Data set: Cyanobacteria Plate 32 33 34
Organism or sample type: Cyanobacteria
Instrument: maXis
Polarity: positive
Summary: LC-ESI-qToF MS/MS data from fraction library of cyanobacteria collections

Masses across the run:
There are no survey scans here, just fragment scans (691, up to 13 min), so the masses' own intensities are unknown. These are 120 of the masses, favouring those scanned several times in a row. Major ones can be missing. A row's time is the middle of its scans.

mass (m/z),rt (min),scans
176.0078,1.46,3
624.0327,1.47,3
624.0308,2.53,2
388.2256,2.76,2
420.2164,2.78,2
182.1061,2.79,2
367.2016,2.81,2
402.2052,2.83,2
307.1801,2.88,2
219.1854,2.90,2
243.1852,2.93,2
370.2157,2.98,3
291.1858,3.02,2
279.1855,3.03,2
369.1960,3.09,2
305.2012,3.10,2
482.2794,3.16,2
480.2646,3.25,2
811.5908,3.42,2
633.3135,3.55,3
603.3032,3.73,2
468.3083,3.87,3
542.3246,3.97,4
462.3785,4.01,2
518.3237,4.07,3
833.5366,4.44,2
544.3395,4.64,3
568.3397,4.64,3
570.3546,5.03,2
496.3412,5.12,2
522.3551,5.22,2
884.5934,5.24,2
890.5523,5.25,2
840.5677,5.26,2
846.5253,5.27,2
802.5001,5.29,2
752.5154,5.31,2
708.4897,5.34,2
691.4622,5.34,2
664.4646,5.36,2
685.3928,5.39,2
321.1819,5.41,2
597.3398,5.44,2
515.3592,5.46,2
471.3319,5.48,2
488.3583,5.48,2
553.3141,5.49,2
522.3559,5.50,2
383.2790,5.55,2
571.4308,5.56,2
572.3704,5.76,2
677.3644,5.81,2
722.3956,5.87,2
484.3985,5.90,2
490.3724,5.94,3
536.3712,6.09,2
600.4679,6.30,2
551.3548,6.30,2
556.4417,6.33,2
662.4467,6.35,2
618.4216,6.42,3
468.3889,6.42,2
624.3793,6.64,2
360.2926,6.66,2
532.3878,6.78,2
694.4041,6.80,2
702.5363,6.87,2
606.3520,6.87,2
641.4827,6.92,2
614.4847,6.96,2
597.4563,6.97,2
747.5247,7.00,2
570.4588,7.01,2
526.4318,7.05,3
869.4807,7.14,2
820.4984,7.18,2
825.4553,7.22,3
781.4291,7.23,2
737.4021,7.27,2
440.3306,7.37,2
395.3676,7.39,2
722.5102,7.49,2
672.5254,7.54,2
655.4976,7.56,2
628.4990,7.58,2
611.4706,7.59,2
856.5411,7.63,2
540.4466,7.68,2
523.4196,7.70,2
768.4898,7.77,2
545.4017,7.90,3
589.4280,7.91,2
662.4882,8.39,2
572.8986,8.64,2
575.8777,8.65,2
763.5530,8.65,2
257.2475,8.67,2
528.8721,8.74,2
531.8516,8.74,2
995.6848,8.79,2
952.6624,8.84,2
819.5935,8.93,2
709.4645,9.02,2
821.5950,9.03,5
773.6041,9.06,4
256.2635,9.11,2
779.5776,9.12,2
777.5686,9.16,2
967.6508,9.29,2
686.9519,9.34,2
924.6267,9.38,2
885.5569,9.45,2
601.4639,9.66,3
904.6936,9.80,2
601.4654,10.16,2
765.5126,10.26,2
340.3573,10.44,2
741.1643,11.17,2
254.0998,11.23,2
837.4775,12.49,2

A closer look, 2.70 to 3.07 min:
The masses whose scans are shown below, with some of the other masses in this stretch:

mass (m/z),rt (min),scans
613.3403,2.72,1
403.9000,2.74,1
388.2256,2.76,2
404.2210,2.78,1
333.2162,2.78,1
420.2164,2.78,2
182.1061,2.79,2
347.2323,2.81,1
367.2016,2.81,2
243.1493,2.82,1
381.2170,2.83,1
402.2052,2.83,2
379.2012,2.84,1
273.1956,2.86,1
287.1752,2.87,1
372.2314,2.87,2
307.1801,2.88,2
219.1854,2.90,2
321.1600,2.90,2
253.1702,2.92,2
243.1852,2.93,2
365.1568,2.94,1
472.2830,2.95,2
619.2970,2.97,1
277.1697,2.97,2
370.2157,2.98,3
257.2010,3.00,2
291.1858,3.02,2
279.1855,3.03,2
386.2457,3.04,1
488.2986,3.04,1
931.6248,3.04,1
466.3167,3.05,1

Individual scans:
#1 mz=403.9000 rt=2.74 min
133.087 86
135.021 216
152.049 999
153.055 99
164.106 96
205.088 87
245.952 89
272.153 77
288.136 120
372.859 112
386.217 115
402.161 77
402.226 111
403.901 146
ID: Likely inorganic or metal-containing ion. This scan alone may not settle the call.

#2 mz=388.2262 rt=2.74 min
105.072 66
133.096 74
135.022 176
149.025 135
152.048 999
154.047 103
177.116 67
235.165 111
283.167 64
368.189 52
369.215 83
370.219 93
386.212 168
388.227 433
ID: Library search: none. Tentative formulas, best first: C18H34N3O4S+ 0.27.

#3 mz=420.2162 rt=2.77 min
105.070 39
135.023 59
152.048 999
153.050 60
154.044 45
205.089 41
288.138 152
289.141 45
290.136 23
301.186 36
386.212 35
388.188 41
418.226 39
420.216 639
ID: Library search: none. Tentative formulas, best first: C18H34N3O6S+ 0.76. Top candidate: [M+H]+ of C18H33N3O6S. Assuming C18H34N3O6S+: peaks explained: 288.138 C12H22N3O3S+, 154.044 C6H8N3S+, 152.048 C3H10N3O2S+.

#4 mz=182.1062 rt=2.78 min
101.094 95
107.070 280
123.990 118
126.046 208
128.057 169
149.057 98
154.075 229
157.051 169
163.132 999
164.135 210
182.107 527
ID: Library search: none. No confident formula. Precursor loses C2H4 to 154.075.

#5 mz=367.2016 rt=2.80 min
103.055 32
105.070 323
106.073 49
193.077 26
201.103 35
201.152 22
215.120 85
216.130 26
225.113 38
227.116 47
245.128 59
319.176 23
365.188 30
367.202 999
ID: Fragments: 245.128 C14H17N2O2+, 201.103 C12H13N2O+, 105.070 C8H9+, 103.055 C8H7+. C22H27N2O3+; most likely C22H26N2O3 as [M+H]+. No structure assigned.

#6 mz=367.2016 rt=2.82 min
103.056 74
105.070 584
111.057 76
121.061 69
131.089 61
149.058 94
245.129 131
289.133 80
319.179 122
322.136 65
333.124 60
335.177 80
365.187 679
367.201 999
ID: Fragment formulas: 335.177 C21H23N2O2+, 289.133 C19H17N2O+, 245.129 C14H17N2O2+, 105.070 C8H9+. C22H27N2O3+; most likely C22H26N2O3 as [M+H]+. No structure assigned.

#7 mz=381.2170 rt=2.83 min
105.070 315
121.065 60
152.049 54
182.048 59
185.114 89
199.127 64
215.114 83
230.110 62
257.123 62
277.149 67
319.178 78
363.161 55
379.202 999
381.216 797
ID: Fragment formulas: 152.049 C11H6N+, 121.065 C8H9O+, 105.070 C8H9+. Ion formula probably C23H29N2O3+.

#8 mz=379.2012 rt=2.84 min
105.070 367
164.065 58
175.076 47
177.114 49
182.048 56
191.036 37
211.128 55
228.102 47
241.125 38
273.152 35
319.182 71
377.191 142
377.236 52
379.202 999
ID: Fragment formulas: 319.182 C21H23N2O+, 105.070 C8H9+. Ion formula probably C23H27N2O3+.

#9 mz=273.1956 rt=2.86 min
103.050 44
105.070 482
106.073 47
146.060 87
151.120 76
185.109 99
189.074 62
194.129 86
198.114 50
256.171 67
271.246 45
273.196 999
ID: Fragments: 256.171 C17H22NO+, 146.060 C9H8NO+, 105.070 C8H9+. Ion formula probably C17H25N2O+.
Structure candidates for C17H24N2O [M+H]+, most likely first:
  Cc1cccc(C2N3CC4(C)CN2CC(C)(C3)C4O)c1: 0.10
  not listed: 0.90

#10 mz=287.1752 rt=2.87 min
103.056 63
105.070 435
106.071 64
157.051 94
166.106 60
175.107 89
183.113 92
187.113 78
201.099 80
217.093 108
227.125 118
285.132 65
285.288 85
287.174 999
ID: Fragments: 183.113 C9H15N2O2+, 105.070 C8H9+. C17H23N2O2+; most likely C17H22N2O2 as [M+H]+. No structure assigned.

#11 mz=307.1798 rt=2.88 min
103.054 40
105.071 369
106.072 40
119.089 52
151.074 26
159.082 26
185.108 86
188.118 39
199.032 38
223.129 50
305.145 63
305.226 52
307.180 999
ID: Ion formula probably C20H23N2O+. This scan alone may not settle the call.

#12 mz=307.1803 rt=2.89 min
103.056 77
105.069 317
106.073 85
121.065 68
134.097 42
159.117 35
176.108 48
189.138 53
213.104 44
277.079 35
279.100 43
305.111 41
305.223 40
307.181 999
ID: Fragments: 134.097 C9H12N+, 121.065 C8H9O+, 105.069 C8H9+. Ion formula probably C20H23N2O+.

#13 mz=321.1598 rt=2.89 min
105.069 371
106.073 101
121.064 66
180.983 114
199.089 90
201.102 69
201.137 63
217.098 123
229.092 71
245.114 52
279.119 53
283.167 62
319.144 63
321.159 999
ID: Assigned product ions: 217.098 C12H13N2O2+, 201.102 C12H13N2O+, 105.069 C8H9+. Ion formula probably C20H21N2O2+.

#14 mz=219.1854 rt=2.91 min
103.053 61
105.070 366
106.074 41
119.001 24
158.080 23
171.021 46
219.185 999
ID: Ion formula probably C14H23N2+. This spectrum alone may not be enough to confirm it.

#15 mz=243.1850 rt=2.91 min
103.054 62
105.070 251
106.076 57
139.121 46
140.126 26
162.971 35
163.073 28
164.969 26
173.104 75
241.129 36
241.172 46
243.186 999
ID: Ion formula probably C16H23N2+. Another ion of the same compound would help confirm this.

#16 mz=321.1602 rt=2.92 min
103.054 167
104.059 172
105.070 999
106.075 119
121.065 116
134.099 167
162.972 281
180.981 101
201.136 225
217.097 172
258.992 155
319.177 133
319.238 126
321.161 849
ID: Assigned ions: 217.097 C12H13N2O2+, 121.065 C8H9O+, 105.070 C8H9+, 103.054 C8H7+. C20H21N2O2+; most likely C20H20N2O2 as [M+H]+. No structure assigned.

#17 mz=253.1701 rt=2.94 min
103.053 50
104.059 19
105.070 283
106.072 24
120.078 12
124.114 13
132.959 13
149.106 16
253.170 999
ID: C17H21N2+; most likely C17H20N2 as [M+H]+. No structure assigned. This scan alone may not settle the call.

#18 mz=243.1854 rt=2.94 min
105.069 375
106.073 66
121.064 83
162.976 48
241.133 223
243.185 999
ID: Ion formula probably C16H23N2+.

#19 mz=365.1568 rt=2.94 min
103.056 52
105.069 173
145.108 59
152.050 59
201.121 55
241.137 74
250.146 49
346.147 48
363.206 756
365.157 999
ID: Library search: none. No confident formula. Low-mass fragments fit 152.050 C11H6N+, 145.108 C5H13N4O+, 105.069 C8H9+.

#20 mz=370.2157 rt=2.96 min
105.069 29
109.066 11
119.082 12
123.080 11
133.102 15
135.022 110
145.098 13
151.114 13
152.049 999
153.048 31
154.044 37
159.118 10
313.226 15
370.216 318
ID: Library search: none. Tentative formulas, best first: C18H32N3O3S+ 0.76. Top candidate: [M+H]+ of C18H31N3O3S.

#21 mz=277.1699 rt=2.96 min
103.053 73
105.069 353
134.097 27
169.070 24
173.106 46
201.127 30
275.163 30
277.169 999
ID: Ion formula probably C19H21N2+. This scan alone may not settle the call.

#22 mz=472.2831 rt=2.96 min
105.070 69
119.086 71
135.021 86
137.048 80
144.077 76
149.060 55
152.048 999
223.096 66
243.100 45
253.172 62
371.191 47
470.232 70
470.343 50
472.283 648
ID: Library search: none. No confident formula. Low-mass fragments fit 144.077 C5H10N3O2+, 119.086 C9H11+, 105.070 C8H9+.

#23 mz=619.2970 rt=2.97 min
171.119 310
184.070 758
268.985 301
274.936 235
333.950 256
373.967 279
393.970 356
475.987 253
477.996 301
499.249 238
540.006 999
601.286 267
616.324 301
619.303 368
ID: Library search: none. No confident formula. Precursor loses H2O to 601.286.

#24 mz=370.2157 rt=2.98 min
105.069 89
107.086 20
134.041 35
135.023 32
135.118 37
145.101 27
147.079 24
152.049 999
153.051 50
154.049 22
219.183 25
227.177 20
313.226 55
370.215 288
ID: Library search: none. Tentative formulas, best first: C18H32N3O3S+ 0.20. Low-mass fragments fit 105.069 C8H9+.

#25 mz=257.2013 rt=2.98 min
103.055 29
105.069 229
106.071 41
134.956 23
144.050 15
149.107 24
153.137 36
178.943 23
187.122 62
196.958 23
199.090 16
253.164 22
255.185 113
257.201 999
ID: Assigned ions: 149.107 C9H13N2+, 105.069 C8H9+, 103.055 C8H7+. The ion is C17H25N2+.

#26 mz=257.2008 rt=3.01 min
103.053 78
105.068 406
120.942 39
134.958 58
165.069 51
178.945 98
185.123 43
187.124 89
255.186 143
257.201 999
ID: The ion is C17H25N2+. This scan alone may not settle the call.

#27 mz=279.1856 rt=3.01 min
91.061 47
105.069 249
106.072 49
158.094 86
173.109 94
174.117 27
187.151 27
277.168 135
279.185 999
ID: Ion formula probably C19H23N2+. This scan alone may not settle the call.

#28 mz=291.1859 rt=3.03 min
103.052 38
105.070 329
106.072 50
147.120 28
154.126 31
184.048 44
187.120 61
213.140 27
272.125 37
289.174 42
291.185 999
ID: C20H23N2+; most likely C20H22N2 as [M+H]+. No structure assigned. This scan alone may not settle the call.

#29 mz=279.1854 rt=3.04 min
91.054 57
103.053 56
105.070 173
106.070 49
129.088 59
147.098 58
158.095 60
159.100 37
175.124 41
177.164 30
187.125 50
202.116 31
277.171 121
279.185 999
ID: Assigned ions: 175.124 C11H15N2+, 105.070 C8H9+, 91.054 C7H7+. Ion formula probably C19H23N2+.

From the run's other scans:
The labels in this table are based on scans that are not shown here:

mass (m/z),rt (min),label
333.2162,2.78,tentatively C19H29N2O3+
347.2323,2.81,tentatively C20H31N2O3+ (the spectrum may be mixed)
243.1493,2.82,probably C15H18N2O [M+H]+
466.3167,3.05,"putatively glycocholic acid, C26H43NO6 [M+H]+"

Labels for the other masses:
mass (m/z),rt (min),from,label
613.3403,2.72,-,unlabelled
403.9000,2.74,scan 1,probably an inorganic or metal-containing ion
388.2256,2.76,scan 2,unlabelled
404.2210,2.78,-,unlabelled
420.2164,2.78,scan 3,unlabelled
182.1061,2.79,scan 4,unlabelled
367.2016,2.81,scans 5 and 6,probably C22H26N2O3 [M+H]+
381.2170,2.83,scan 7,tentatively C23H29N2O3+
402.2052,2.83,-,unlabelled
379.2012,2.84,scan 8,tentatively C23H27N2O3+
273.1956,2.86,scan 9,tentatively C17H25N2O+
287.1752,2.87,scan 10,probably C17H22N2O2 [M+H]+
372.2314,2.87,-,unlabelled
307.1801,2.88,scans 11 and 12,tentatively C20H23N2O+
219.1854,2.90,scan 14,tentatively C14H23N2+
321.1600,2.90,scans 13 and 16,probably C20H20N2O2 [M+H]+
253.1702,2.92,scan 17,probably C17H20N2 [M+H]+
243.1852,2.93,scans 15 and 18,tentatively C16H23N2+
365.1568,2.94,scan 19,unlabelled
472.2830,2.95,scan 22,unlabelled
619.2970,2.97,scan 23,unlabelled
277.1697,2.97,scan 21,tentatively C19H21N2+
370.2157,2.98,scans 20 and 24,unlabelled
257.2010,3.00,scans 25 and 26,probably C17H25N2+
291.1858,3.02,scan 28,probably C20H22N2 [M+H]+
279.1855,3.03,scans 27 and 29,tentatively C19H23N2+
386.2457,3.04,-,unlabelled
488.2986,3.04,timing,probably [M+Na]+ of the molecule that gives 466.3167 (putatively glycocholic acid)
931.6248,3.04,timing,probably [2M+H]+ of the molecule that gives 466.3167 (putatively glycocholic acid)

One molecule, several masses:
- At 3.05 min, 3 masses probably come from one molecule, putatively glycocholic acid (C26H43NO6): 466.3167 [M+H]+, 488.2986 [M+Na]+ and 931.6248 [2M+H]+.